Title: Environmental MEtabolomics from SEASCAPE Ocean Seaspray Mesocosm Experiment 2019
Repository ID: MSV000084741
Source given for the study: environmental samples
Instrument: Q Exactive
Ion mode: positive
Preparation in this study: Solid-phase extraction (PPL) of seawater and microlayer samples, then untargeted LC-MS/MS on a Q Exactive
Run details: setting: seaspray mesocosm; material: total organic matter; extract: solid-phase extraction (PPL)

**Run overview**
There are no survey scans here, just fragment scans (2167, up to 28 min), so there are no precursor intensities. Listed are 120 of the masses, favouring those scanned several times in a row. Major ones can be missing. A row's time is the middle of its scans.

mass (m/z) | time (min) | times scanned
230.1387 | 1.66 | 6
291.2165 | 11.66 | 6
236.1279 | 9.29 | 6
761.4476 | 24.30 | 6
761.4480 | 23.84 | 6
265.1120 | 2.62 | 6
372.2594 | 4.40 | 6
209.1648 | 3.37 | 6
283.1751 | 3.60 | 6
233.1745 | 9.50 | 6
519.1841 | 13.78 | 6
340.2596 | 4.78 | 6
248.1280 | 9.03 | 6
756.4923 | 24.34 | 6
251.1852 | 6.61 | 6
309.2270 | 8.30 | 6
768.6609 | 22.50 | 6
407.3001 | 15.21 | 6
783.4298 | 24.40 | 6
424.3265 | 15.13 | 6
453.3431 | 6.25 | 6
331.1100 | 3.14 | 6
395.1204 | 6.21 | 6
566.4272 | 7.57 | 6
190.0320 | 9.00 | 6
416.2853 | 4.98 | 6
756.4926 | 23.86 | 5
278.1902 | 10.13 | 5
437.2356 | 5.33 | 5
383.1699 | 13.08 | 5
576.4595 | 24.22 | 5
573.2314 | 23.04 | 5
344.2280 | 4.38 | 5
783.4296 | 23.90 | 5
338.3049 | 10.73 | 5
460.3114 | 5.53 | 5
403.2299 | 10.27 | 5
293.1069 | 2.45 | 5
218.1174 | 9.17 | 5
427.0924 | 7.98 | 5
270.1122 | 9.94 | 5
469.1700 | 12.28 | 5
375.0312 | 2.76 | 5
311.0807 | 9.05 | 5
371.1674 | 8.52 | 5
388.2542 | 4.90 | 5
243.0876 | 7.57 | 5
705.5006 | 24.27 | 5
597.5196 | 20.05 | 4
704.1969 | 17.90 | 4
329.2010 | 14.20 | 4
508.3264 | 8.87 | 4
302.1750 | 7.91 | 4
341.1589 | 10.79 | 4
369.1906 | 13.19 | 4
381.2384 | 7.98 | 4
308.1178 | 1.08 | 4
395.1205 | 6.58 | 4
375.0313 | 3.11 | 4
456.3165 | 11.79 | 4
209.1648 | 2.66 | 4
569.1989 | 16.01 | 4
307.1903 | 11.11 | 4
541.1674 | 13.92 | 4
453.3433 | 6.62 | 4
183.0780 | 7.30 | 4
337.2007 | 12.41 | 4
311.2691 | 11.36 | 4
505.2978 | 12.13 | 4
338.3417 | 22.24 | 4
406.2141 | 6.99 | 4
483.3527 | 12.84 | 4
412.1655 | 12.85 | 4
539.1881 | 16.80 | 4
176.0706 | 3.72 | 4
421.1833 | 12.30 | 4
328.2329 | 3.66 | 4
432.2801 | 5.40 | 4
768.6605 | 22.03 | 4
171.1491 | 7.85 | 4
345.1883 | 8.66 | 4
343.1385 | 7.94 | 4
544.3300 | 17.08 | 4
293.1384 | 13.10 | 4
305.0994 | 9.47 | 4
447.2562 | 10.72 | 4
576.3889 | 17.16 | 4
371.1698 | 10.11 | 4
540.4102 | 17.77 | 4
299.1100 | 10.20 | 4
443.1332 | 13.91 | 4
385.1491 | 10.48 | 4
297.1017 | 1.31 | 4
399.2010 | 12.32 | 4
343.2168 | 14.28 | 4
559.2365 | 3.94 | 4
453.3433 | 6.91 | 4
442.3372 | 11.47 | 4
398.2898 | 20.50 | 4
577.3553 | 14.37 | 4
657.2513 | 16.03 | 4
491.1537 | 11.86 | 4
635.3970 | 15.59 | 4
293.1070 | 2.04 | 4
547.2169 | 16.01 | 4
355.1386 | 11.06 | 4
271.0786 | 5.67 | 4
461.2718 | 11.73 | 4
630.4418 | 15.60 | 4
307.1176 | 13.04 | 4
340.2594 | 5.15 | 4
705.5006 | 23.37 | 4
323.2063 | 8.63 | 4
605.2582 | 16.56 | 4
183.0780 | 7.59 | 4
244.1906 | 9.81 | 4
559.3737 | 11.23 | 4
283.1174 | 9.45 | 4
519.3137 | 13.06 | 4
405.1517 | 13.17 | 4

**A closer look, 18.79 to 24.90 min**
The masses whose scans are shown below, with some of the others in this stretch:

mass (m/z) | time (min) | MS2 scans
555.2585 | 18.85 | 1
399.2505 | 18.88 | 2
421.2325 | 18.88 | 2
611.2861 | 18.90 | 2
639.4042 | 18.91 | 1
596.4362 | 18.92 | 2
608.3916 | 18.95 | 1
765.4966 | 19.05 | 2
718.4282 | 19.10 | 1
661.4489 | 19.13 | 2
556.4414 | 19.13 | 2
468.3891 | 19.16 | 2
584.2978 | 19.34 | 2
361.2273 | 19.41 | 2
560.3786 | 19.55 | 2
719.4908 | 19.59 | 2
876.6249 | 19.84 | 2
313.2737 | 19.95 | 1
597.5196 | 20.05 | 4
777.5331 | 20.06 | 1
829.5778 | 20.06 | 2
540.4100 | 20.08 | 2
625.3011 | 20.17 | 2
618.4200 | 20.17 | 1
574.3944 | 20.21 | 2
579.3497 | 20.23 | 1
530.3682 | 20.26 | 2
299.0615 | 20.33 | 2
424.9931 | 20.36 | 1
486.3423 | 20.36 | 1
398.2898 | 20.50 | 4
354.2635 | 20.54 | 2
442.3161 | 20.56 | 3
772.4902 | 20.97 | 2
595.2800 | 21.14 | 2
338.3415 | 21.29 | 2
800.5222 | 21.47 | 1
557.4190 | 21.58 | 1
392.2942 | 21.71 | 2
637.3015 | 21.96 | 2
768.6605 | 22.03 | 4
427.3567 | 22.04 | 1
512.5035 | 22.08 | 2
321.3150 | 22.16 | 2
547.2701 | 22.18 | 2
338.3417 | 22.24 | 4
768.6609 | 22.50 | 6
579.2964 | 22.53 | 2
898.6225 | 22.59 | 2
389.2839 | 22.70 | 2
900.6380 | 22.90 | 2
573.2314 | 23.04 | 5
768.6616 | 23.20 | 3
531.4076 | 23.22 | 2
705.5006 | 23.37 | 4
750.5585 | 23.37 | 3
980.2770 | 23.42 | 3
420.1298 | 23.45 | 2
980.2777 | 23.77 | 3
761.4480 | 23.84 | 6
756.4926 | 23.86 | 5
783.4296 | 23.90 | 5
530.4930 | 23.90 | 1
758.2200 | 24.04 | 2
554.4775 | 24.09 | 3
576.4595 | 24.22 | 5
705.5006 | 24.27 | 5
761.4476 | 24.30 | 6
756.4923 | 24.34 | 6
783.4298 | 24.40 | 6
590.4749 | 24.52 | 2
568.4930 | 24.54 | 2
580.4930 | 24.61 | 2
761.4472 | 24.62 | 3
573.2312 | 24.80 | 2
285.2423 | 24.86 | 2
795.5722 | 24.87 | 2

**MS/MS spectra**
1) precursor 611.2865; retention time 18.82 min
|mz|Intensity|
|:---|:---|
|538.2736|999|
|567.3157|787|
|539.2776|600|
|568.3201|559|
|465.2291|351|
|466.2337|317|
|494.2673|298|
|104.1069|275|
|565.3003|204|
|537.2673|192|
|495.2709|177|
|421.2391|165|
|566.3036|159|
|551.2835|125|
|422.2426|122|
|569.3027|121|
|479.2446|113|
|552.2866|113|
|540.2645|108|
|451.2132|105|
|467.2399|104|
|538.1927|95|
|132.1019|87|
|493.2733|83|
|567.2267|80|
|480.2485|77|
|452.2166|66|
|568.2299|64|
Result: Losses from the precursor: C5H8O4 to 479.2446, C6H10O4 to 465.2291. Ion formula C35H39N4O6+; adduct and structure open. A better scan would help confirm this.

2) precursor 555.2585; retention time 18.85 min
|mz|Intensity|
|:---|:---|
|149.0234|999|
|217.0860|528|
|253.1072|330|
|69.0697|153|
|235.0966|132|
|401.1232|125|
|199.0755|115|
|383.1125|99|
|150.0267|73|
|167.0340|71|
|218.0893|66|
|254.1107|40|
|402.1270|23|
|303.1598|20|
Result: Ion formula probably C31H39O9+. This ion alone may not settle the call. Estimated probability 0.53.

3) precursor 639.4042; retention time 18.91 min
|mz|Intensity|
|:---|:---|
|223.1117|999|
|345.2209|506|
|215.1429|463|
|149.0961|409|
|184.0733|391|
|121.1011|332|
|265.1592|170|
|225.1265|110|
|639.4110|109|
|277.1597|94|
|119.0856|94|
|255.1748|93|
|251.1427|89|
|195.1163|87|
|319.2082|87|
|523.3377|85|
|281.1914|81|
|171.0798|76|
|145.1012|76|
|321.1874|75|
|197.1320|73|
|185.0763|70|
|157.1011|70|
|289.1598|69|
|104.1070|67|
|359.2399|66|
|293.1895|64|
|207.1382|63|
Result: Fragments with one fitting formula: 171.0798 C12H11O+, 149.0961 C10H13O+, 145.1012 C11H13+, 121.1011 C9H13+, 119.0856 C9H11+. No confident formula. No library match.

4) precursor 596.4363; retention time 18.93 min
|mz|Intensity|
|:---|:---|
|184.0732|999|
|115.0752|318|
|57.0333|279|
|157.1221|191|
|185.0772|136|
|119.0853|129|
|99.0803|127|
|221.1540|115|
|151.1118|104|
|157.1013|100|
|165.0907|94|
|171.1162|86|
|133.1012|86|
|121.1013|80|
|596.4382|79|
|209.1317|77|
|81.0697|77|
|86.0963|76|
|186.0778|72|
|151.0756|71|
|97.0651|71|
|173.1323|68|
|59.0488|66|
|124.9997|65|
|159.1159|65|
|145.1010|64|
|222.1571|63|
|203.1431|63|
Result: Fragments with one fitting formula: 157.1221 C9H17O2+, 119.0853 C9H11+, 115.0752 C6H11O2+, 99.0803 C6H11O+, 57.0333 C3H5O+. No confident formula. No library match.

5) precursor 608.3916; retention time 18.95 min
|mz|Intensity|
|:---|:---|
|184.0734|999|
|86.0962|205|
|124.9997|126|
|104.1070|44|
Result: Tentatively the lipid PC 22:1;O (C30H58NO9P, [M+H]+). Estimated probability 0.79.

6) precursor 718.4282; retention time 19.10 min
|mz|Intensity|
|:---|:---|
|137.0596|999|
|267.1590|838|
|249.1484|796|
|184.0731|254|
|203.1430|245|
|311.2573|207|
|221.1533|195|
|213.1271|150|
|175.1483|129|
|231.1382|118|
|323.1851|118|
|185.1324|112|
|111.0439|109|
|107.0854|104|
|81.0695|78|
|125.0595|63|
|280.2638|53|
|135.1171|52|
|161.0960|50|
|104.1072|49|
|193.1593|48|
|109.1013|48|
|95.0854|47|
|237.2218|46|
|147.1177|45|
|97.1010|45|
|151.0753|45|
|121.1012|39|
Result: Fragments with one fitting formula: 137.0596 C8H9O2+, 125.0595 C7H9O2+, 111.0439 C6H7O2+, 107.0854 C8H11+, 81.0695 C6H9+. Formula candidates: C36H65NO11P+, score 0.71. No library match.

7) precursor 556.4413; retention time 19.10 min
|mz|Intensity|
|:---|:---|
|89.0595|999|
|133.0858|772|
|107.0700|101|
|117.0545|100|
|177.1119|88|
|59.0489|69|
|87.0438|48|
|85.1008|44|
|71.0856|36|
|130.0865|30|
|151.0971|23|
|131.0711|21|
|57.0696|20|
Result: Tentatively Octaethylene glycol monododecyl ether, CCCCCCCCCCCCOCCOCCOCCOCCOCCOCCOCCOCCO or a related isomer (C28H58O9, [M+NH4]+). Estimated probability 0.55. Likely class: Organooxygen compounds.

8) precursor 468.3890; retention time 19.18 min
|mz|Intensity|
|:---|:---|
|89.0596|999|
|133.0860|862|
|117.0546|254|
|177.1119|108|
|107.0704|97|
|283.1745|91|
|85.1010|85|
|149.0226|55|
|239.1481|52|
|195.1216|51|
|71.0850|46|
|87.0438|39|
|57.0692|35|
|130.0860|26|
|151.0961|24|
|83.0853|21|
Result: Ion C24H54NO7+, likely [M+NH4]+ of C24H50O7; structure open. Estimated probability 0.81. Likely class: Organooxygen compounds.
Structure candidates for C24H50O7 [M+NH4]+, most likely first:
  Hexaethylene glycol monododecyl ether, CCCCCCCCCCCCOCCOCCOCCOCCOCCOCCO (38%)
  CCCCCCCCCCC(C)OCCOCCOCCOCCOCCOCCO (in silico) (5%)
  something else (57%)

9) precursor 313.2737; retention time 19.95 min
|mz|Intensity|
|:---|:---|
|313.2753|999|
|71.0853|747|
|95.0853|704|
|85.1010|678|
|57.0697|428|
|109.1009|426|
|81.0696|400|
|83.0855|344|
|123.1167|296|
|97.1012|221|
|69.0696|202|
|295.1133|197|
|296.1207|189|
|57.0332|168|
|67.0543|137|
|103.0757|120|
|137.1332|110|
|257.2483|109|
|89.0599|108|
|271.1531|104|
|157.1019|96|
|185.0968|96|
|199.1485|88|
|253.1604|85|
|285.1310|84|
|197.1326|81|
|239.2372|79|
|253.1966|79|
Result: Assigned product ions: 109.1009 C8H13+, 95.0853 C7H11+, 85.1010 C6H13+, 81.0696 C6H9+, 71.0853 C5H11+, 57.0697 C4H9+. Ion formula C19H37O3+; adduct and structure open. Estimated probability 1.00. Likely class: Glycerolipids. Possibly formed in the source.

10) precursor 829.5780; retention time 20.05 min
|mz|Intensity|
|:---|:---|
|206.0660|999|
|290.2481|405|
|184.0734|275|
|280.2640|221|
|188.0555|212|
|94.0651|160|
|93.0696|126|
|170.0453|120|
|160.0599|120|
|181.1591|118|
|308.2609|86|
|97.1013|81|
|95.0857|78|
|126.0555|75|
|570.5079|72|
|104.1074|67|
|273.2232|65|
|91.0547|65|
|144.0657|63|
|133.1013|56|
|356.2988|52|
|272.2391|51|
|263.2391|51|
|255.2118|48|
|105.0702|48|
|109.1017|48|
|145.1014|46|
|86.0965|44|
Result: Fragments with one fitting formula: 104.1074 C5H14NO+, 97.1013 C7H13+, 95.0857 C7H11+, 94.0651 C6H8N+, 93.0696 C7H9+. No confident formula. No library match.

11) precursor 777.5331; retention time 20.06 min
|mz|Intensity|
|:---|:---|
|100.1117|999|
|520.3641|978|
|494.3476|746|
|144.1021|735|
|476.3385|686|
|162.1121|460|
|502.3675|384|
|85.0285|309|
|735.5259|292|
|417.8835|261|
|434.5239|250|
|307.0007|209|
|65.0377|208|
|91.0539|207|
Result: Ion formula probably C39H78NaO13+. This ion alone may not settle the call.

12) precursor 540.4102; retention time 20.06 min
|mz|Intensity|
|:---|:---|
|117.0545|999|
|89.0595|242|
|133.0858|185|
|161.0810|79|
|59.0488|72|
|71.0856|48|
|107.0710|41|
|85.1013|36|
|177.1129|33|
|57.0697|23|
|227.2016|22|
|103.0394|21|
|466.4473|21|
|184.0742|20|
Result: Assigned ions: 161.0810 C7H13O4+, 133.0858 C6H13O3+, 117.0545 C5H9O3+, 89.0595 C4H9O2+, 71.0856 C5H11+, 59.0488 C3H7O+. Likely CCCCCCCCCCCCOCCOCCOCCOCCOCCOCCOCC(=O)OC or a close isomer (C27H54O9, [M+NH4]+). Estimated probability 0.75. Likely class: Carboxylic acids and derivatives.

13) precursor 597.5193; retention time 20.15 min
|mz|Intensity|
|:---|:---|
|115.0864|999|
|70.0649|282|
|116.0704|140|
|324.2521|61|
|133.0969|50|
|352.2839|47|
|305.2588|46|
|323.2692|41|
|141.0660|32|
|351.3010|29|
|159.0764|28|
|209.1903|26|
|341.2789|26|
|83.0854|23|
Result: Ion C35H69N2O5+, likely [M+H]+ of C35H68N2O5; structure open. Estimated probability 0.99.
Structure candidates for C35H68N2O5 [M+H]+, most likely first:
  CCCCCCCCCCCCCCCC(=O)OC(CCCCCCCCCCC)CC(=O)NC(CCCN)C(=O)O (in silico) (17%)
  CCCCCCCCCCCCCCCC(=O)OC(CCCCCC)CCCCCCC(=O)NC(CCCN)C(=O)O (13%)
  something else (70%)

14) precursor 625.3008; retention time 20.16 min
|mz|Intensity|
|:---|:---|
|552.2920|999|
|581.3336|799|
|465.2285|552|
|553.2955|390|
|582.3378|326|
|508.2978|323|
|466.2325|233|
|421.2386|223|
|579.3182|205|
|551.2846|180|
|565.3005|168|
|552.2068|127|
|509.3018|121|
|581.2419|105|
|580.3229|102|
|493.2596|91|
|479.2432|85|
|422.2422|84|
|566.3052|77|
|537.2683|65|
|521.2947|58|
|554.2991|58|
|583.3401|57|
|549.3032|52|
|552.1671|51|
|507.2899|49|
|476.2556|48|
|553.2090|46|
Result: Ion formula probably C36H41N4O6+. A better scan would help confirm this.

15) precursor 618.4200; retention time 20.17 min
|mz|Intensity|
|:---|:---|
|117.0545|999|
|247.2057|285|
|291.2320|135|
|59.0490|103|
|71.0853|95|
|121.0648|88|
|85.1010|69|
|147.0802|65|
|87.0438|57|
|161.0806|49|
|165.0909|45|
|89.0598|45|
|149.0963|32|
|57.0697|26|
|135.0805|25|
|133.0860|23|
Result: Tentatively CCCCCCCCCc1ccc(OCCOCCOCCOCCOCCOCCOCCOCC(=O)OC)cc1 or a related isomer (C32H56O10, [M+NH4]+). Estimated probability 0.53. Likely class: Phenol ethers.
Structure candidates for C32H56O10 [M+NH4]+, most likely first:
  CCCCCCCCCc1ccc(OCCOCCOCCOCCOCCOCCOCCOCC(=O)OC)cc1 (35%)
  CCCCCCCCCc1ccc(OCCOCCOCCOCCOCCOCCOCCOCCC(=O)O)cc1 (7%)
  something else (58%)

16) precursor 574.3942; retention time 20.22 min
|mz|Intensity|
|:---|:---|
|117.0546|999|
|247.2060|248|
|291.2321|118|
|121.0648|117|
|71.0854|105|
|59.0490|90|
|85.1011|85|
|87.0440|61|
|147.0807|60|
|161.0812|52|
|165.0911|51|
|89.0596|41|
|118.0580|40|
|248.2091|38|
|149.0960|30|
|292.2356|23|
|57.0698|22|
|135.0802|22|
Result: Tentatively CCCCCCCCCc1ccc(OCCOCCOCCOCCOCCOCCOCC(=O)OC)cc1 or a related isomer (C30H52O9, [M+NH4]+). Estimated probability 0.53. Likely class: Phenol ethers.
Structure candidates for C30H52O9 [M+NH4]+, most likely first:
  CCCCCCCCCc1ccc(OCCOCCOCCOCCOCCOCCOCC(=O)OC)cc1 (41%)
  CCCCCCCCCc1ccc(OCCOCCOCCOCCOCCOCCOCCC(=O)O)cc1 (19%)
  something else (40%)

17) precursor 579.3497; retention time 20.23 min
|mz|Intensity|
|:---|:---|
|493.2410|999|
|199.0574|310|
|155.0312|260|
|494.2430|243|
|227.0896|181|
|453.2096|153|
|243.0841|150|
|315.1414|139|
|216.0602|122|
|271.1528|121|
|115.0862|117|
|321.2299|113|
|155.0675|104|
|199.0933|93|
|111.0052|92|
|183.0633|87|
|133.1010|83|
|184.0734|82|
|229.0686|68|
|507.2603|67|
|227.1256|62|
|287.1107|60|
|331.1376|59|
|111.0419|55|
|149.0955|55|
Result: Comes out with scan 16, and the two masses fit one molecule, C30H52O9, as [M+NH4]+ there and [M+Na]+ here. Tentatively CCCCCCCCCc1ccc(OCCOCCOCCOCCOCCOCCOCC(=O)OC)cc1 or a related isomer (C30H52O9, [M+Na]+). Estimated probability 0.52. Likely class: Phenol ethers. This ion alone may not settle the call.

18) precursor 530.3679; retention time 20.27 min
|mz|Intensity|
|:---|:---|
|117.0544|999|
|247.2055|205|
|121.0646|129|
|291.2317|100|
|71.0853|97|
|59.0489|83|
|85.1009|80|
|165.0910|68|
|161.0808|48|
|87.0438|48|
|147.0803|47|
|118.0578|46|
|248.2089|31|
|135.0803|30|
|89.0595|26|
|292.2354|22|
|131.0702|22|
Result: Tentatively CCCCCCCCCc1ccc(OCCOCCOCCOCCOCCOCC(=O)OC)cc1 or a related isomer (C28H48O8, [M+NH4]+). Estimated probability 0.51.
Structure candidates for C28H48O8 [M+NH4]+, most likely first:
  CCCCCCCCCc1ccc(OCCOCCOCCOCCOCCOCC(=O)OC)cc1 (27%)
  CCCCCCC(C)(C)c1ccc(OCCOCCOCCOCCOCCOCC(=O)OC)cc1 (in silico) (9%)
  something else (64%)

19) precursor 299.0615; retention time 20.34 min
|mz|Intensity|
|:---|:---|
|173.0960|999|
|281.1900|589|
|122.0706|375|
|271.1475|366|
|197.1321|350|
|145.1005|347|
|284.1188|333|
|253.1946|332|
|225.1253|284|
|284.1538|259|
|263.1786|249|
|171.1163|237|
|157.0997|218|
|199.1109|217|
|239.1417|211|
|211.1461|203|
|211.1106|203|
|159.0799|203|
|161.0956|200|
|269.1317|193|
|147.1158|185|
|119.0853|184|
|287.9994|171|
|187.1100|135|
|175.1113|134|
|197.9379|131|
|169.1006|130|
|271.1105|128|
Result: No confident formula. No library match.

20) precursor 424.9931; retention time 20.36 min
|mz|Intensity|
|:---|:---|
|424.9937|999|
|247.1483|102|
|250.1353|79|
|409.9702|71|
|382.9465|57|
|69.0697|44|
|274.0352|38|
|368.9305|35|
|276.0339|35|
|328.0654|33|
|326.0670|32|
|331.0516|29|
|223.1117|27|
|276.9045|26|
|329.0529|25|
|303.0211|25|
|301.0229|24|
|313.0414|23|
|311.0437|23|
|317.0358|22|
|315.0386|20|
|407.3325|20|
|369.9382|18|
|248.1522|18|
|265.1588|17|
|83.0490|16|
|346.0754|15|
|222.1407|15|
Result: Losses from the precursor: C3H6 to 382.9465, C4H8 to 368.9305. Fragments with one fitting formula: 83.0490 C5H7O+, 69.0697 C5H9+. No confident formula. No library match.

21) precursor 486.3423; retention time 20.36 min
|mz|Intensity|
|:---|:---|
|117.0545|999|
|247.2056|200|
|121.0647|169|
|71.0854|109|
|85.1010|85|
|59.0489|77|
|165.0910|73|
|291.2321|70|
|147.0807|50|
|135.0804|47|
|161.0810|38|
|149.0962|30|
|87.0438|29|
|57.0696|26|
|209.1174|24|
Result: Tentatively CCCCCCCCCc1ccc(OCCOCCOCCOCCOCC(=O)OC)cc1 or a related isomer (C26H44O7, [M+NH4]+). Estimated probability 0.52.
Structure candidates for C26H44O7 [M+NH4]+, most likely first:
  CCCCCCCCCc1ccc(OCCOCCOCCOCCOCC(=O)OC)cc1 (27%)
  something else (73%)

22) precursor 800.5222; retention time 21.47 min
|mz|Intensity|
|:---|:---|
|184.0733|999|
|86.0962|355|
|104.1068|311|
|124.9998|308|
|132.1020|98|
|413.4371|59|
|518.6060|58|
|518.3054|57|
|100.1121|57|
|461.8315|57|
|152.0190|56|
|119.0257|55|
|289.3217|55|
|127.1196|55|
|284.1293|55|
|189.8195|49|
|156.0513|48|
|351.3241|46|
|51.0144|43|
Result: PC 38:9, C46H74NO8P, [M+H]+; phosphatidylcholine by its class-specific fragments. Sum composition; the individual chains are not resolved.

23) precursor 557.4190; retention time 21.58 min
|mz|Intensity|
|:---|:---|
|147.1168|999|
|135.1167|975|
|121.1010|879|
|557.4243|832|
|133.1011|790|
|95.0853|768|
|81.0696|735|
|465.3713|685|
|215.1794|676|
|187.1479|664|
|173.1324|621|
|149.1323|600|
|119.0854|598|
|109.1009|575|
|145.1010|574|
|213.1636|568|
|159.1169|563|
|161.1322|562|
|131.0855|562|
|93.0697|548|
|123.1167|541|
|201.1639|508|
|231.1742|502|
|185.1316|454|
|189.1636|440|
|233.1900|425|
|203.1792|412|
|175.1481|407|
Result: Level 3: related to the [M+H]+ ion of 3-O-Acetyl-16alpha-hydroxytrametenolic acid, CC(=O)OC1CCC2(C)C3=C(CCC2C1(C)C)C1(C)CC(O)C(C(CCC=C(C)C)C(=O)O)C1(C)CC3, with +C3H6 (+42.0470 Da). Ion C35H57O5+, neutral C35H56O5. Treat the relationship as a lead only.

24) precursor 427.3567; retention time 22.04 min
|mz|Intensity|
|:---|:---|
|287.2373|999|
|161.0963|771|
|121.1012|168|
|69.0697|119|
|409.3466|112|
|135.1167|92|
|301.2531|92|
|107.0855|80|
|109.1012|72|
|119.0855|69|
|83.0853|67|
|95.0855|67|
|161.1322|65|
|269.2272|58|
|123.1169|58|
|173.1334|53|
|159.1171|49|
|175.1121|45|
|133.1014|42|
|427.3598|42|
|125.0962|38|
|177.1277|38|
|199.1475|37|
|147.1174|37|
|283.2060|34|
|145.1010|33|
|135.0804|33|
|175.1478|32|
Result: Ion formula C29H47O2+; adduct and structure open. Estimated probability 1.00. Likely class: Steroids and steroid derivatives.

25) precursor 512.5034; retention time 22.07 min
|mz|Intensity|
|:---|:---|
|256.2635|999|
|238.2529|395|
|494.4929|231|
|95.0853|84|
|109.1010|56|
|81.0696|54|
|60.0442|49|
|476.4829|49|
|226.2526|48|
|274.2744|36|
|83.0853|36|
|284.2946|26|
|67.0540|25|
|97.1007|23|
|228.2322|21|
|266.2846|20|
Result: Ion C32H66NO3+, likely [M+H]+ of C32H65NO3; structure open. Estimated probability 0.92. Likely class: Sphingolipids.

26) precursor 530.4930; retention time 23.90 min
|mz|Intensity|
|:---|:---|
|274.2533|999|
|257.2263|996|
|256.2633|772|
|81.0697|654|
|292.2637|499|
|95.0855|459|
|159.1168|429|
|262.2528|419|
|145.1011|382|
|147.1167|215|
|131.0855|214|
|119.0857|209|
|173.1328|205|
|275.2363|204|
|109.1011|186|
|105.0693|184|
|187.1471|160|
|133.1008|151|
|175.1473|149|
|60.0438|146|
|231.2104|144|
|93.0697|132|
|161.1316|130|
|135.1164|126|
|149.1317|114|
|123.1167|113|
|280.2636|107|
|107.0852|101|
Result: Fragment formulas: 274.2533 C19H32N+, 257.2263 C19H29+, 256.2633 C16H34NO+, 81.0697 C6H9+. Ion formula C35H64NO2+; adduct and structure open. Estimated probability 0.96.

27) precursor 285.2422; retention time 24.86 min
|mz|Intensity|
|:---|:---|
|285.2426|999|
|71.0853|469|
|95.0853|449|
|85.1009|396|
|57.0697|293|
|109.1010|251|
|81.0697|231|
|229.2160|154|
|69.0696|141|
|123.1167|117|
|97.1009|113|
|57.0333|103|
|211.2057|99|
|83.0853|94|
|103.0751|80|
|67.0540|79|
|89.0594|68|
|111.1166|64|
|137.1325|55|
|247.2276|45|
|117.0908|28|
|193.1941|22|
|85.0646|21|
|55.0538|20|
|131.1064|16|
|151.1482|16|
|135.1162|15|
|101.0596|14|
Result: Assigned product ions: 95.0853 C7H11+, 85.1009 C6H13+, 71.0853 C5H11+, 57.0697 C4H9+. Ion formula C17H33O3+; adduct and structure open. Estimated probability 1.00. Likely class: Glycerolipids.

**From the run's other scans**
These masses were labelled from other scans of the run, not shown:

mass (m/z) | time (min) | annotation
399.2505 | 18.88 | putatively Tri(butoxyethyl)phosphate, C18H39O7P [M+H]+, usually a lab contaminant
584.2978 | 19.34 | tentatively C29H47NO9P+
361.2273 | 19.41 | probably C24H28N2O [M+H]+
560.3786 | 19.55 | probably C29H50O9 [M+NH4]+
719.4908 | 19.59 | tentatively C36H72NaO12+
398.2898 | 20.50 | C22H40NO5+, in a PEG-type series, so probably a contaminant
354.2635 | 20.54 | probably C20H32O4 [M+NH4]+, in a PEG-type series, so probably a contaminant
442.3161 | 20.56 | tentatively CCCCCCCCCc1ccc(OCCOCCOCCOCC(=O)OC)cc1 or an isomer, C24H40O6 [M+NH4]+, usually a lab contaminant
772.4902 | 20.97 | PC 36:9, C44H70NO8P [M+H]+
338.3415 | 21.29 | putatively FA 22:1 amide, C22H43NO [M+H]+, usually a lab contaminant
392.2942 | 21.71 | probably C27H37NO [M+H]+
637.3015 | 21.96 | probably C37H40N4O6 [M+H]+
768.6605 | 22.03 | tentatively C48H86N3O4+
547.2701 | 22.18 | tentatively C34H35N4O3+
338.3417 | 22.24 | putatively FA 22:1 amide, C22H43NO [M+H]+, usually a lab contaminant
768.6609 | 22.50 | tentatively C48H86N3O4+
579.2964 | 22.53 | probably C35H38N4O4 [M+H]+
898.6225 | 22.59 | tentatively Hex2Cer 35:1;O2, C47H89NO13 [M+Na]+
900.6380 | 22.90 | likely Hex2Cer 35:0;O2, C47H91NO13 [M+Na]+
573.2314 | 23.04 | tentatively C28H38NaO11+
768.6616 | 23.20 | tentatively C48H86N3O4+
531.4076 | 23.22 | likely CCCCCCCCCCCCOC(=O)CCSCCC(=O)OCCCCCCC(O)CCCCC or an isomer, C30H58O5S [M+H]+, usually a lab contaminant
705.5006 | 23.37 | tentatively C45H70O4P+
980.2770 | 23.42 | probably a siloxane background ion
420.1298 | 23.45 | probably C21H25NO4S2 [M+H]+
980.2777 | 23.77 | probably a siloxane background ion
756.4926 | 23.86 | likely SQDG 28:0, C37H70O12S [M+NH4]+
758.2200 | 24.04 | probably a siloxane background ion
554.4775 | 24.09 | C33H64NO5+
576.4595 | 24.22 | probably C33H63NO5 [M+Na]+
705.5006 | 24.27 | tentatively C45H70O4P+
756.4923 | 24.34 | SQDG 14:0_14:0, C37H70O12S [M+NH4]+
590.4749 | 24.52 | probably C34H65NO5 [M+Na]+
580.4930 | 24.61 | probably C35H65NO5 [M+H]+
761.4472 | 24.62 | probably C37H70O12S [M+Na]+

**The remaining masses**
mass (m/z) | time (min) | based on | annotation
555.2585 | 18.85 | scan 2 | tentatively C31H39O9+
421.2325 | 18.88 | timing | probably [M+Na]+ of the molecule that gives 399.2505 (putatively Tri(butoxyethyl)phosphate), usually a lab contaminant
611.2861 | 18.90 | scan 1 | probably C35H39N4O6+
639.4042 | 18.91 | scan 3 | unknown
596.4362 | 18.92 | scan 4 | unknown
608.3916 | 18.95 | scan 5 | tentatively PC 22:1;O, C30H58NO9P [M+H]+
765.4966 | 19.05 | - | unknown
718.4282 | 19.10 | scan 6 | unknown
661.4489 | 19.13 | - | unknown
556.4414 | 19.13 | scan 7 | tentatively Octaethylene glycol monododecyl ether or an isomer, C28H58O9 [M+NH4]+, usually a lab contaminant
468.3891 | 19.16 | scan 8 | probably C24H50O7 [M+NH4]+
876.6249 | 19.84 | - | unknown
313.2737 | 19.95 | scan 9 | C19H37O3+
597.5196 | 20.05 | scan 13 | probably C35H68N2O5 [M+H]+
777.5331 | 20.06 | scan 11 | tentatively C39H78NaO13+
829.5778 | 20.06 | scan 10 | unknown
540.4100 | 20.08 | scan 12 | likely CCCCCCCCCCCCOCCOCCOCCOCCOCCOCCOCC(=O)OC or an isomer, C27H54O9 [M+NH4]+, usually a lab contaminant
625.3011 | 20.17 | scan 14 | tentatively C36H41N4O6+
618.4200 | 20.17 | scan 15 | tentatively CCCCCCCCCc1ccc(OCCOCCOCCOCCOCCOCCOCCOCC(=O)OC)cc1 or an isomer, C32H56O10 [M+NH4]+, usually a lab contaminant
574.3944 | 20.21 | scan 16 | tentatively CCCCCCCCCc1ccc(OCCOCCOCCOCCOCCOCCOCC(=O)OC)cc1 or an isomer, C30H52O9 [M+NH4]+, usually a lab contaminant
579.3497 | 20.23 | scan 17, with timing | probably [M+Na]+ of the molecule that gives 574.3944 (C30H52O9), usually a lab contaminant
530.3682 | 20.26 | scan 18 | tentatively CCCCCCCCCc1ccc(OCCOCCOCCOCCOCCOCC(=O)OC)cc1 or an isomer, C28H48O8 [M+NH4]+, usually a lab contaminant
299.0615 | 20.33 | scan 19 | unknown
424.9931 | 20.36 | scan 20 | unknown
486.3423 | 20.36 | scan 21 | tentatively CCCCCCCCCc1ccc(OCCOCCOCCOCCOCC(=O)OC)cc1 or an isomer, C26H44O7 [M+NH4]+, usually a lab contaminant
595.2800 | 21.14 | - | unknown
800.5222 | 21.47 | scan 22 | PC 38:9, C46H74NO8P [M+H]+
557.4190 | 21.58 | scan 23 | probably C35H56O5 [M+H]+
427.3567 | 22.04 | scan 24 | C29H47O2+
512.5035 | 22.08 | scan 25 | probably C32H65NO3 [M+H]+
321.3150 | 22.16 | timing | probably [M+H-NH3]+ of the molecule that gives 338.3417 (putatively FA 22:1 amide), usually a lab contaminant
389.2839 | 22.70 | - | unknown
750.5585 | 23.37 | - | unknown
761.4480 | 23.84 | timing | probably [M+Na]+ of the molecule that gives 756.4926 (likely SQDG 28:0)
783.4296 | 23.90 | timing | probably [M+2Na-H]+ of the molecule that gives 756.4926 (likely SQDG 28:0)
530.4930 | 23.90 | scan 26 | C35H64NO2+
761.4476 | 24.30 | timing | probably [M+Na]+ of the molecule that gives 756.4923 (SQDG 14:0_14:0)
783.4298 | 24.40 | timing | probably [M+2Na-H]+ of the molecule that gives 756.4923 (SQDG 14:0_14:0)
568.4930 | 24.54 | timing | probably [M+H]+ of the molecule that gives 590.4749 (C34H65NO5)
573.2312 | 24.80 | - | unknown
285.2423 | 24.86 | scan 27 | C17H33O3+
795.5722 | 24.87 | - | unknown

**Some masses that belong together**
- At 18.88 min, 2 masses probably come from one molecule, putatively Tri(butoxyethyl)phosphate (C18H39O7P), usually a lab contaminant: 399.2505 [M+H]+ and 421.2325 [M+Na]+.
- At 20.21 min, 2 masses probably come from one molecule, tentatively CCCCCCCCCc1ccc(OCCOCCOCCOCCOCCOCCOCC(=O)OC)cc1 or an isomer (C30H52O9), usually a lab contaminant: 574.3944 [M+NH4]+ and 579.3497 [M+Na]+.
- At 22.24 min, 2 masses probably come from one molecule, putatively FA 22:1 amide (C22H43NO), usually a lab contaminant: 338.3417 [M+H]+ and 321.3150 [M+H-NH3]+.
- At 23.86 min, 3 masses probably come from one molecule, likely SQDG 28:0 (C37H70O12S): 756.4926 [M+NH4]+, 761.4480 [M+Na]+ and 783.4296 [M+2Na-H]+.
- At 24.34 min, 3 masses probably come from one molecule, SQDG 14:0_14:0 (C37H70O12S): 756.4923 [M+NH4]+, 761.4476 [M+Na]+ and 783.4298 [M+2Na-H]+.
- At 24.52 min, 2 masses probably come from one molecule, C34H65NO5: 590.4749 [M+Na]+ and 568.4930 [M+H]+.